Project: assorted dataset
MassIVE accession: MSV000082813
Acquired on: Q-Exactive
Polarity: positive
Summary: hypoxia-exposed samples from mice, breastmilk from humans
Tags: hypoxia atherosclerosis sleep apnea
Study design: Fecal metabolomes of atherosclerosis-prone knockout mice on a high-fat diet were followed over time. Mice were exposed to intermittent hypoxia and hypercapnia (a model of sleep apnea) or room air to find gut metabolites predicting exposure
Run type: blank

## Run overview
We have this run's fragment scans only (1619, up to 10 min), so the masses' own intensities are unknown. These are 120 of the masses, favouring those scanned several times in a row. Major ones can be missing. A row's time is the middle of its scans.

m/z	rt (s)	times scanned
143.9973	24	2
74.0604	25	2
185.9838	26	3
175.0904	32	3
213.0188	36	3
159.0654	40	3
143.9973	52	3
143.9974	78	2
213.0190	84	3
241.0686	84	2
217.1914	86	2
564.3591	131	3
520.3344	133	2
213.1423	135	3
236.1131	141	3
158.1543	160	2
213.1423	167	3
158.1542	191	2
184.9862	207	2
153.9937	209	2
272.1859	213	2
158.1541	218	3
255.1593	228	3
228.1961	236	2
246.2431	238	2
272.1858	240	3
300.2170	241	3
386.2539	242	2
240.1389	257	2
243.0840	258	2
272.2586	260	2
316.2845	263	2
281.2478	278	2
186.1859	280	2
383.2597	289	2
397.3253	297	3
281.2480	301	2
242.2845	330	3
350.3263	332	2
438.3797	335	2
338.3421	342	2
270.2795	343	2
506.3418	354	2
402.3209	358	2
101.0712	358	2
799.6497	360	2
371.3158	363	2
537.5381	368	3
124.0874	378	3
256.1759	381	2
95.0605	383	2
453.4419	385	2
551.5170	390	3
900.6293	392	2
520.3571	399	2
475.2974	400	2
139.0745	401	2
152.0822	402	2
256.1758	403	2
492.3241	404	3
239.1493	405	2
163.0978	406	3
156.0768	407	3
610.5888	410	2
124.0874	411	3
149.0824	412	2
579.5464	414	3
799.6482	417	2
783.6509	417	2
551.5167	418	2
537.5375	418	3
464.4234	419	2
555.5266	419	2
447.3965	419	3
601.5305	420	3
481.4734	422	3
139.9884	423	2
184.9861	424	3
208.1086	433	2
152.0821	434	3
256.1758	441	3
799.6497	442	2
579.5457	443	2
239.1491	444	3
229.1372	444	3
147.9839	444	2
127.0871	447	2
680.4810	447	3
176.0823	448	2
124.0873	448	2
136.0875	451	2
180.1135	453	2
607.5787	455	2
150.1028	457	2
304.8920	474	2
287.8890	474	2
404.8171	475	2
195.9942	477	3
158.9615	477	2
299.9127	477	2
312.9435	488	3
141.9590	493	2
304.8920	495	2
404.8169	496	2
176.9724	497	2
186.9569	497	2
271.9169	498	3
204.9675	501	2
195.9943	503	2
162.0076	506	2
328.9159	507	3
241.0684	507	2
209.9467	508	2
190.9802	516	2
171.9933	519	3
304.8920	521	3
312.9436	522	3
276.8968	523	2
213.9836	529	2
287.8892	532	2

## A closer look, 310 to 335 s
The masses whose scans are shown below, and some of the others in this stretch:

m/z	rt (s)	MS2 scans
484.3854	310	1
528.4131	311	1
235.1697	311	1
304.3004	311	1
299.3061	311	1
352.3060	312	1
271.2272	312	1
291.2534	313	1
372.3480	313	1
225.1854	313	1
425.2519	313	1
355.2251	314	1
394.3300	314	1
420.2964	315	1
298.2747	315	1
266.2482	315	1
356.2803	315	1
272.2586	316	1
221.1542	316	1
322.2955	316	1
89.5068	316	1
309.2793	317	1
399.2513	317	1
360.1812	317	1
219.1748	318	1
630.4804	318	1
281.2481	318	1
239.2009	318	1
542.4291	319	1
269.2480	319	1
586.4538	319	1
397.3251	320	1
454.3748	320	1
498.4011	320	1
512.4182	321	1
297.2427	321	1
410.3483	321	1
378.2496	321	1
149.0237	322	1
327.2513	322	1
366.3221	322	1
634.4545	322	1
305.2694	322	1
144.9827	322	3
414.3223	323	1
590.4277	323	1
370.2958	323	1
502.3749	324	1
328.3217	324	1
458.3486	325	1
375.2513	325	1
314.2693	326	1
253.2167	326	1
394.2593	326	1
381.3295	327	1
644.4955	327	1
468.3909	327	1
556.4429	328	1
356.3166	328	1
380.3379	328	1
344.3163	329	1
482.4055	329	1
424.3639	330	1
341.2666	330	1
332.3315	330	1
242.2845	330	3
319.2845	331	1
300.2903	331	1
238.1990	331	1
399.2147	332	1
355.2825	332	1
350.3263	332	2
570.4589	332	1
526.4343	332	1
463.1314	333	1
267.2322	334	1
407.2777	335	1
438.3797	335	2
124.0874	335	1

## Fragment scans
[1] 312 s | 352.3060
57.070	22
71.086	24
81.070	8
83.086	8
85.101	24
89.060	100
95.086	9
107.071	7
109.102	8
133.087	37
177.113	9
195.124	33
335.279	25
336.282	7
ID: Likely formula C18H38O5 ([M+NH4]+, ion C18H42NO5+). (p = 0.94).
Possible structures for C18H38O5 [M+NH4]+ (probability): 2-[2-[2-(2-decoxyethoxy)ethoxy]ethoxy]ethanol, CCCCCCCCCCOCCOCCOCCOCCO, p=0.37 | 2-[2-[2-[2-(8-methylnonoxy)ethoxy]ethoxy]ethoxy]ethanol, CC(C)CCCCCCCOCCOCCOCCOCCO, p=0.05 | something else, p=0.58

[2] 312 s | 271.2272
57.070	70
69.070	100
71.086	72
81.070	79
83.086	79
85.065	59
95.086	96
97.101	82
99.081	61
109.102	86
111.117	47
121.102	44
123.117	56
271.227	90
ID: Composition C16H31O3+; not identified further. (p = 0.97)

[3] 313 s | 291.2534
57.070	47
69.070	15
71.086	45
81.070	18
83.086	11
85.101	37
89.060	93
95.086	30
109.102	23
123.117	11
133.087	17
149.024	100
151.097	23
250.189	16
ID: Likely formula C16H34O4 ([M+H]+, ion C16H35O4+). (p = 0.77).
Possible structures for C16H34O4 [M+H]+ (probability): 2-[2-(2-decoxyethoxy)ethoxy]ethanol, CCCCCCCCCCOCCOCCOCCO, p=0.20 | 2-[2-[2-(7-methylnonoxy)ethoxy]ethoxy]ethanol, CCC(C)CCCCCCOCCOCCOCCO, p=0.07 | 2-[2-[2-(6-ethyloctoxy)ethoxy]ethoxy]ethanol, CCC(CC)CCCCCOCCOCCOCCO, p=0.06 | 2-[2-[2-(4-methylnonoxy)ethoxy]ethoxy]ethanol, CCCCCC(C)CCCOCCOCCOCCO, p=0.05 | 2-[2-(2-decan-2-yloxyethoxy)ethoxy]ethanol, CCCCCCCCC(C)OCCOCCOCCO, p=0.04 | something else, p=0.58

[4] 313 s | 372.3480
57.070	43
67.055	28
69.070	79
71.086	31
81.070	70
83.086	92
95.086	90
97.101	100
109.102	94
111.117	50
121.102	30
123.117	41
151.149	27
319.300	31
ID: Composition C22H46NO3+; not identified further. (p = 0.99)

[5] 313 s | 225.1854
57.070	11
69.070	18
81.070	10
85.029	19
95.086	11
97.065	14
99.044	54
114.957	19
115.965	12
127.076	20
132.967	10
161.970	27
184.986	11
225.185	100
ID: Composition C14H25O2+; not identified further. (p = 0.98)

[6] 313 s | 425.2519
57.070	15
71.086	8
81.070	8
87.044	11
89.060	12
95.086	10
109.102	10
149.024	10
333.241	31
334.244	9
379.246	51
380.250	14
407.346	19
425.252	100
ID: Neutral losses: CH2O2 to 379.246. Ion formula probably C21H38NaO7+. (p = 0.58)

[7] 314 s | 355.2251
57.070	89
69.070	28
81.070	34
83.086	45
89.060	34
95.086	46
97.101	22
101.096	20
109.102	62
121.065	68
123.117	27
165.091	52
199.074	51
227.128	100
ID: Ion formula probably C16H36O6P+. (p = 0.67).
Possible structures for C16H35O6P [M+H]+ (probability): CCCCOCCOP(=O)(OCCCC)OCCOCCCC (in silico), p=0.21 | something else, p=0.79

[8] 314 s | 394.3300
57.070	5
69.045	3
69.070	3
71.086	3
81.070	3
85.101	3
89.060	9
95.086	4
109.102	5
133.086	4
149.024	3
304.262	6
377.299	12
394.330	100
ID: Small ions: 133.086 C6H13O3+, 109.102 C8H13+, 95.086 C7H11+, 89.060 C4H9O2+, 57.070 C4H9+. Often a marker: 133.086 (polyethylene glycol unit), 89.060 (polyethylene glycol unit); isomers are possible. No formula scored well. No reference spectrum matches.

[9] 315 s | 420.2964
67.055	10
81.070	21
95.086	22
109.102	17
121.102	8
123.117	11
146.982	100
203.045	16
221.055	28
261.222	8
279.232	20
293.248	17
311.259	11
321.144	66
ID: Small ions: 123.117 C9H15+, 109.102 C8H13+, 95.086 C7H11+, 81.070 C6H9+, 67.055 C5H7+. No formula scored well. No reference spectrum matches.

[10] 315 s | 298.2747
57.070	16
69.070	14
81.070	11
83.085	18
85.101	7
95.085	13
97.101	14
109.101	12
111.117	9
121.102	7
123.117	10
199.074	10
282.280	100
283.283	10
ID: Composition C18H36NO2+; not identified further.

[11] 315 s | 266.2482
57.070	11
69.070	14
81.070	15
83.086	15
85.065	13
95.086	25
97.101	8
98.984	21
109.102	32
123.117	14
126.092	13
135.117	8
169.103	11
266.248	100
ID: Ion formula probably C17H32NO+. (p = 0.88)

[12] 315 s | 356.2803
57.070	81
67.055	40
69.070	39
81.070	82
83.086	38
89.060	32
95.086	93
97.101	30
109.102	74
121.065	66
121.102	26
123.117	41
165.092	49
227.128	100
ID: Likely formula C20H34O4 ([M+NH4]+, ion C20H38NO4+). (p = 0.79)

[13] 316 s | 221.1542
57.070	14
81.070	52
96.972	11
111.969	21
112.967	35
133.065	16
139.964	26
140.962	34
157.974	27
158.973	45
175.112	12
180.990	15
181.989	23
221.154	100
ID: Neutral losses: C2H6O to 175.112. Ion formula probably C14H21O2+.

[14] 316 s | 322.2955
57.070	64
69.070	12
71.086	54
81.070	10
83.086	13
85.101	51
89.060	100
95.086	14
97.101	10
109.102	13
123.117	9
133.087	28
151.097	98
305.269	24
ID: Neutral losses: NH3 to 305.269. [M+NH4]+ of C17H36O4; a weak lead is 2-[2-(2-undecoxyethoxy)ethoxy]ethanol, CCCCCCCCCCCOCCOCCOCCO or something close to it. (p = 0.70) Likely class: Organooxygen compounds.

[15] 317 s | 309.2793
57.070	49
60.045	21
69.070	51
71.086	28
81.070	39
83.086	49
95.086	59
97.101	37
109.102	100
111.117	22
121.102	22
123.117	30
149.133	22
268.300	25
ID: Composition C20H37O2+; not identified further. (p = 1.00)

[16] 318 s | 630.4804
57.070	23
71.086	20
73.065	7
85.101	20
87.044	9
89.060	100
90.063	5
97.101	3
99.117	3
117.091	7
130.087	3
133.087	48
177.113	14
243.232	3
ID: [M+NH4]+ of C31H64O11; a weak lead is CCCCCCCCCCCOCCOCCOCCOCCOCCOCCOCCOCCOCCOCCO or something close to it. (p = 0.60)

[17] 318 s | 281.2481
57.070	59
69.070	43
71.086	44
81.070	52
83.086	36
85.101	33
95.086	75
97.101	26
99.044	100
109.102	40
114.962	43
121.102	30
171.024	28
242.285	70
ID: Composition C18H33O2+; not identified further. (p = 1.00)

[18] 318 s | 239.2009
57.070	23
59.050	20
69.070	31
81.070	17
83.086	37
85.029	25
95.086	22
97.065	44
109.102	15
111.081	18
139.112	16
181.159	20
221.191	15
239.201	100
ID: Composition C15H27O2+; not identified further. (p = 0.99)

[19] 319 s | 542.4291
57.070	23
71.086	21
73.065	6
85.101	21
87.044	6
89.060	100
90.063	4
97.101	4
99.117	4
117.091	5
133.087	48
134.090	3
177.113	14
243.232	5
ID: [M+NH4]+ of C27H56O9; a weak lead is CCCCCCCCCCCOCCOCCOCCOCCOCCOCCOCCOCCO or something close to it. (p = 0.60)

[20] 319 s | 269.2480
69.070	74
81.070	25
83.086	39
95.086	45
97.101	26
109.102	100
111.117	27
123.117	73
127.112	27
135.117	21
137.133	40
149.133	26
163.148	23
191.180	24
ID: Appears at about the same time as scan 14, and the two masses fit one molecule, C17H36O4, as [M+NH4]+ there and [M+H-2H2O]+ here. That would make the ion C17H33O2+.
Possible structures for C17H32O2 [M+H]+ (probability): CC(O)CC1C(C)(O)CCC2C(C)(C)CCCC21C, p=0.16 | something else, p=0.84

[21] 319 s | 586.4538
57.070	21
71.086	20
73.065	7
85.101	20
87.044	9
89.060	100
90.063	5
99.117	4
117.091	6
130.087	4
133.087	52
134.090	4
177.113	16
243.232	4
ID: [M+NH4]+ of C29H60O10; a weak lead is CCCCCCCCCCCOCCOCCOCCOCCOCCOCCOCCOCCOCCO or something close to it. (p = 0.62)

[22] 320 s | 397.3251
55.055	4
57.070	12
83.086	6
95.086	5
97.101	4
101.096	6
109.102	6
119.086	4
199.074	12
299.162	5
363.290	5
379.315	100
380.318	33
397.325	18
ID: Neutral losses: H2O to 379.315. Small ions: 109.102 C8H13+, 83.086 C6H11+, 57.070 C4H9+. No formula scored well. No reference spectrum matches.

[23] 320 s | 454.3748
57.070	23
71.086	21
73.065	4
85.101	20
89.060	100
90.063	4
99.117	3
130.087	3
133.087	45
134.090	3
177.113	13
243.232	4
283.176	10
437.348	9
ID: [M+NH4]+ of C23H48O7; a weak lead is CCCCCCCCCCCOCCOCCOCCOCCOCCOCCO or something close to it. (p = 0.67)

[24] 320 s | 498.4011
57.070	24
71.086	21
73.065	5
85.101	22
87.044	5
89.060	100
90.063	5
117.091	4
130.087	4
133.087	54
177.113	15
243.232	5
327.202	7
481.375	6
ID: [M+NH4]+ of C25H52O8; a weak lead is CCCCCCCCCCCOCCOCCOCCOCCOCCOCCOCCO or something close to it. (p = 0.54)

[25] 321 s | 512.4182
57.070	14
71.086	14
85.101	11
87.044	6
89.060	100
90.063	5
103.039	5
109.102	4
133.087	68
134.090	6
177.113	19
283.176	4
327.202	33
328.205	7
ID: Level 3: related to the [M+NH4]+ ion of Polidocanol, CCCCCCCCCCCCOCCOCCOCCOCCOCCOCCOCCOCCOCCO, with -C4H8O2 (-88.0524 Da). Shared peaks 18, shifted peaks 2. Ion C26H58NO8+, neutral C26H54O8. The formula is firmer than the structure.

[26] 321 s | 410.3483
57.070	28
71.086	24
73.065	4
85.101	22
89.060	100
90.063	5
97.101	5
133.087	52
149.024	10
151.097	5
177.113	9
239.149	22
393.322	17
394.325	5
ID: Neutral losses: NH3 to 393.322. [M+NH4]+ of C21H44O6; a weak lead is 2-[2-[2-[2-(2-undecoxyethoxy)ethoxy]ethoxy]ethoxy]ethanol, CCCCCCCCCCCOCCOCCOCCOCCOCCO or something close to it. (p = 0.56)

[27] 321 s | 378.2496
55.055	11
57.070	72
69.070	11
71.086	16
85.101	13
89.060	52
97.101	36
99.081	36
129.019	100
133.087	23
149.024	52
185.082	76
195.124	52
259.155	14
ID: Small ions: 133.087 C6H13O3+, 97.101 C7H13+, 89.060 C4H9O2+, 71.086 C5H11+, 57.070 C4H9+. Often a marker: 133.087 (polyethylene glycol unit), 89.060 (polyethylene glycol unit); isomers are possible. No formula scored well. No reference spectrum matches.

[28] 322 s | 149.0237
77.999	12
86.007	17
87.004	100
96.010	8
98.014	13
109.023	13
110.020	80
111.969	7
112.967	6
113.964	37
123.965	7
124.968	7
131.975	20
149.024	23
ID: Ion formula probably C8H5O3+. Much of the strong signal is not assigned to this ion.

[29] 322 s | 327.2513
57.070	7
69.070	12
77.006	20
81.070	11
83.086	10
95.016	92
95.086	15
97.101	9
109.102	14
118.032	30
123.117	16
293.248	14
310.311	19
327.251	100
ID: Composition C17H36NaO4+; not identified further. This ion alone may not settle the call.

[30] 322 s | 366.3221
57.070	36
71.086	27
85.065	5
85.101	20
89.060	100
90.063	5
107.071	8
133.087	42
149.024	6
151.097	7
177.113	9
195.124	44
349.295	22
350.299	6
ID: Likely formula C19H40O5 ([M+NH4]+, ion C19H44NO5+). (p = 0.99).
Possible structures for C19H40O5 [M+NH4]+ (probability): 2-[2-[2-(2-undecoxyethoxy)ethoxy]ethoxy]ethanol, CCCCCCCCCCCOCCOCCOCCOCCO, p=0.50 | 2-[2-[2-[2-(9-methyldecoxy)ethoxy]ethoxy]ethoxy]ethanol, CC(C)CCCCCCCCOCCOCCOCCOCCO, p=0.04 | something else, p=0.46

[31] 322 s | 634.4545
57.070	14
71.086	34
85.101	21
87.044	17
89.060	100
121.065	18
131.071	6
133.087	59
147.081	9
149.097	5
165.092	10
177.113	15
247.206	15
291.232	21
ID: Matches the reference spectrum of Nonoxynol-9. Formula C33H60O10, ion [M+NH4]+, structure CCCCCCCCCc1ccc(OCCOCCOCCOCCOCCOCCOCCOCCOCCO)cc1.

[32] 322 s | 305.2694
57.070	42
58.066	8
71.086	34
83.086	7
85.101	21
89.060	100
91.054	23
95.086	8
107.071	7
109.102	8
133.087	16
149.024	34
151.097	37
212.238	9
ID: [M+H]+ of C17H36O4; a weak lead is 2-[2-(2-undecoxyethoxy)ethoxy]ethanol, CCCCCCCCCCCOCCOCCOCCO or something close to it. (p = 0.59)

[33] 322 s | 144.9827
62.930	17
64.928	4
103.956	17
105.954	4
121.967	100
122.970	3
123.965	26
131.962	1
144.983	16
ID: Reads as inorganic or metal-containing ion. (p = 0.80)

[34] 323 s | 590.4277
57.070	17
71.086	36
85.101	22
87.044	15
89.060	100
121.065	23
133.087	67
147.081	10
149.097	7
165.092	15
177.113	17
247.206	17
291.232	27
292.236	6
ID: [M+NH4]+ of C31H56O9; a weak lead is CCCCCCCCCc1ccc(OCCOCCOCCOCCOCCOCCOCCOCCO)cc1 or something close to it. (p = 0.52).
Possible structures for C31H56O9 [M+NH4]+ (probability): CCCCCCCCCc1ccc(OCCOCCOCCOCCOCCOCCOCCOCCO)cc1, p=0.30 | CCCCCCC(C)(C)c1ccc(OCCOCCOCCOCCOCCOCCOCCOCCO)cc1, p=0.20 | something else, p=0.50

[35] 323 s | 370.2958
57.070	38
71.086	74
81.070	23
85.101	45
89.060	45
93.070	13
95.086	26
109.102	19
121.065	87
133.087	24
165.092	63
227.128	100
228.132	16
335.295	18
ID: Likely formula C21H36O4 ([M+NH4]+, ion C21H40NO4+). (p = 0.93) Likely class: Phenol ethers.

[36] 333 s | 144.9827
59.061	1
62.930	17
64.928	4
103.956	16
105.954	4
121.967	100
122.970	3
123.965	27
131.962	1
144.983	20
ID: Reads as inorganic or metal-containing ion. (p = 0.80)

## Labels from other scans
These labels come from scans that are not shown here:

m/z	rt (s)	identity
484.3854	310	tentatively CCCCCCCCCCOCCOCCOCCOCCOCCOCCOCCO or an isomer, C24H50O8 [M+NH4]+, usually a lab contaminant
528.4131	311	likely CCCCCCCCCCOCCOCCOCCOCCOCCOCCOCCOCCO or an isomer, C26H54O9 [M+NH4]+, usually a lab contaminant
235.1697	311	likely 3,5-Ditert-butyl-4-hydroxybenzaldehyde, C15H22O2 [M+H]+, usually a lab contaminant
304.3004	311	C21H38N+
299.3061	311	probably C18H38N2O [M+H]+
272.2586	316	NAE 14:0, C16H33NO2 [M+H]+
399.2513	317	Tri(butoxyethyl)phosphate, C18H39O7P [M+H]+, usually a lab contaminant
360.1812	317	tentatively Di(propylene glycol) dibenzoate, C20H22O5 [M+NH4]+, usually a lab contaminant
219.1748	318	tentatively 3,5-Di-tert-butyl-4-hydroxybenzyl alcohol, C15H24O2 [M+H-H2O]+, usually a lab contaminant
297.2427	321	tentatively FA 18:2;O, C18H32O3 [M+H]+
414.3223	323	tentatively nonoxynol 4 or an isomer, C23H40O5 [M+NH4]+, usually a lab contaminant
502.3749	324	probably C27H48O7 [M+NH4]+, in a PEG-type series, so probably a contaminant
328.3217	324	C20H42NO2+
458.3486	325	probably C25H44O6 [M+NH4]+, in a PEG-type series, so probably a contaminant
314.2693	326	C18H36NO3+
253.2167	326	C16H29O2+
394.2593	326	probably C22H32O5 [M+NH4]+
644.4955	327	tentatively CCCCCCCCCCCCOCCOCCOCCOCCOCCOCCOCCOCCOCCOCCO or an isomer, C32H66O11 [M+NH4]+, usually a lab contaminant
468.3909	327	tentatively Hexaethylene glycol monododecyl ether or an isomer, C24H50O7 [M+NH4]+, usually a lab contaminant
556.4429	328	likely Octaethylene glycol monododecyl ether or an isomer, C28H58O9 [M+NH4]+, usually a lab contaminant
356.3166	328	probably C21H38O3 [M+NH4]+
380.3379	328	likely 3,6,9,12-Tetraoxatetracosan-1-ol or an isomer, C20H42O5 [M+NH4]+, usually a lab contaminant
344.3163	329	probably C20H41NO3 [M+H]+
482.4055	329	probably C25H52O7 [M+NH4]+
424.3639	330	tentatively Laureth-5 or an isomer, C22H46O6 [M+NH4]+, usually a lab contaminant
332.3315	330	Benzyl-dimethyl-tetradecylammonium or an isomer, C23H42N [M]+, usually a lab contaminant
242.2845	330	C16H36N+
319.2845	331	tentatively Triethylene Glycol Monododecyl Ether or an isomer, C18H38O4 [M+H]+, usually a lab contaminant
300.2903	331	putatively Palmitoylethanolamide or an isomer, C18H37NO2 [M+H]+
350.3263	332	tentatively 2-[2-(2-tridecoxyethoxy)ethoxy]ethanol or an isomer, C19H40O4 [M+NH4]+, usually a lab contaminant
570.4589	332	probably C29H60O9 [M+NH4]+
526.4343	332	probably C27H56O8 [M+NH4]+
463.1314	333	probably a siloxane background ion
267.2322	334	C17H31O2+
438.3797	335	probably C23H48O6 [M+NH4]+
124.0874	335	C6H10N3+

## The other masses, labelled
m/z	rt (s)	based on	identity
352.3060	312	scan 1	probably C18H38O5 [M+NH4]+
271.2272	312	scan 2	C16H31O3+
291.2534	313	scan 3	probably C16H34O4 [M+H]+
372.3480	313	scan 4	C22H46NO3+
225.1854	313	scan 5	C14H25O2+
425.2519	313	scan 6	tentatively C21H38NaO7+
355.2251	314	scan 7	tentatively C16H36O6P+
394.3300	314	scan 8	unassigned
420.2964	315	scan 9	unassigned
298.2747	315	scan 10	probably C18H36NO2+
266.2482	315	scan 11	tentatively C17H32NO+
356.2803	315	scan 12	probably C20H34O4 [M+NH4]+
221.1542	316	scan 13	tentatively C14H21O2+
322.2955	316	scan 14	tentatively 2-[2-(2-undecoxyethoxy)ethoxy]ethanol or an isomer, C17H36O4 [M+NH4]+, usually a lab contaminant
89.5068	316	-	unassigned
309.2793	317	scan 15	C20H37O2+
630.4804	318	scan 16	tentatively CCCCCCCCCCCOCCOCCOCCOCCOCCOCCOCCOCCOCCOCCO or an isomer, C31H64O11 [M+NH4]+, usually a lab contaminant
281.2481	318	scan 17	C18H33O2+
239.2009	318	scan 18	C15H27O2+
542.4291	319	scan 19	tentatively CCCCCCCCCCCOCCOCCOCCOCCOCCOCCOCCOCCO or an isomer, C27H56O9 [M+NH4]+, usually a lab contaminant
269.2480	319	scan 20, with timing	probably [M+H-2H2O]+ of the molecule that gives 322.2955 (tentatively 2-[2-(2-undecoxyethoxy)ethoxy]ethanol or an isomer), usually a lab contaminant
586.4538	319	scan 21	tentatively CCCCCCCCCCCOCCOCCOCCOCCOCCOCCOCCOCCOCCO or an isomer, C29H60O10 [M+NH4]+, usually a lab contaminant
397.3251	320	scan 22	unassigned
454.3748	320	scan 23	tentatively CCCCCCCCCCCOCCOCCOCCOCCOCCOCCO or an isomer, C23H48O7 [M+NH4]+, usually a lab contaminant
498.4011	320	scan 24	tentatively CCCCCCCCCCCOCCOCCOCCOCCOCCOCCOCCO or an isomer, C25H52O8 [M+NH4]+, usually a lab contaminant
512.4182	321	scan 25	probably C26H54O8 [M+NH4]+, in a PEG-type series, so probably a contaminant
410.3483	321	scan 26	tentatively 2-[2-[2-[2-(2-undecoxyethoxy)ethoxy]ethoxy]ethoxy]ethanol or an isomer, C21H44O6 [M+NH4]+, usually a lab contaminant
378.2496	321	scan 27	unassigned
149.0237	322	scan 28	tentatively C8H5O3+ (the spectrum may be mixed)
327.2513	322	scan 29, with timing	probably [M+Na]+ of the molecule that gives 305.2694 (tentatively 2-[2-(2-undecoxyethoxy)ethoxy]ethanol or an isomer), usually a lab contaminant
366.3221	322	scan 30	probably C19H40O5 [M+NH4]+, in a PEG-type series, so probably a contaminant
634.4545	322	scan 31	putatively Nonoxynol-9, C33H60O10 [M+NH4]+, usually a lab contaminant
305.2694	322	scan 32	tentatively 2-[2-(2-undecoxyethoxy)ethoxy]ethanol or an isomer, C17H36O4 [M+H]+, usually a lab contaminant
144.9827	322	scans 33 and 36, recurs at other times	probably an inorganic or metal-containing ion (perhaps background, or a peak's tail)
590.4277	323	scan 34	tentatively CCCCCCCCCc1ccc(OCCOCCOCCOCCOCCOCCOCCOCCO)cc1 or an isomer, C31H56O9 [M+NH4]+, usually a lab contaminant
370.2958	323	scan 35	probably C21H36O4 [M+NH4]+, in a PEG-type series, so probably a contaminant
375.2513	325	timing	probably [M+Na]+ of the molecule that gives 370.2958 (C21H36O4), in a PEG-type series, so probably a contaminant
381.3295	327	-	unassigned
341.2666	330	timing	probably [M+Na]+ of the molecule that gives 319.2845 (tentatively Triethylene Glycol Monododecyl Ether or an isomer), usually a lab contaminant
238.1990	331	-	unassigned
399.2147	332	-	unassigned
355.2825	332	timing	probably [M+Na]+ of the molecule that gives 350.3263 (tentatively 2-[2-(2-tridecoxyethoxy)ethoxy]ethanol or an isomer), usually a lab contaminant
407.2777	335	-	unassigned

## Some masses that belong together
- At 316 s, 2 masses probably come from one molecule, tentatively 2-[2-(2-undecoxyethoxy)ethoxy]ethanol or an isomer (C17H36O4), usually a lab contaminant: 322.2955 [M+NH4]+ and 269.2480 [M+H-2H2O]+.
- At 322 s, 2 masses probably come from one molecule, tentatively 2-[2-(2-undecoxyethoxy)ethoxy]ethanol or an isomer (C17H36O4), usually a lab contaminant: 305.2694 [M+H]+ and 327.2513 [M+Na]+.
- At 323 s, 2 masses probably come from one molecule, C21H36O4, in a PEG-type series, so probably a contaminant: 370.2958 [M+NH4]+ and 375.2513 [M+Na]+.
- At 331 s, 2 masses probably come from one molecule, tentatively Triethylene Glycol Monododecyl Ether or an isomer (C18H38O4), usually a lab contaminant: 319.2845 [M+H]+ and 341.2666 [M+Na]+.
- At 332 s, 2 masses probably come from one molecule, tentatively 2-[2-(2-tridecoxyethoxy)ethoxy]ethanol or an isomer (C19H40O4), usually a lab contaminant: 350.3263 [M+NH4]+ and 355.2825 [M+Na]+.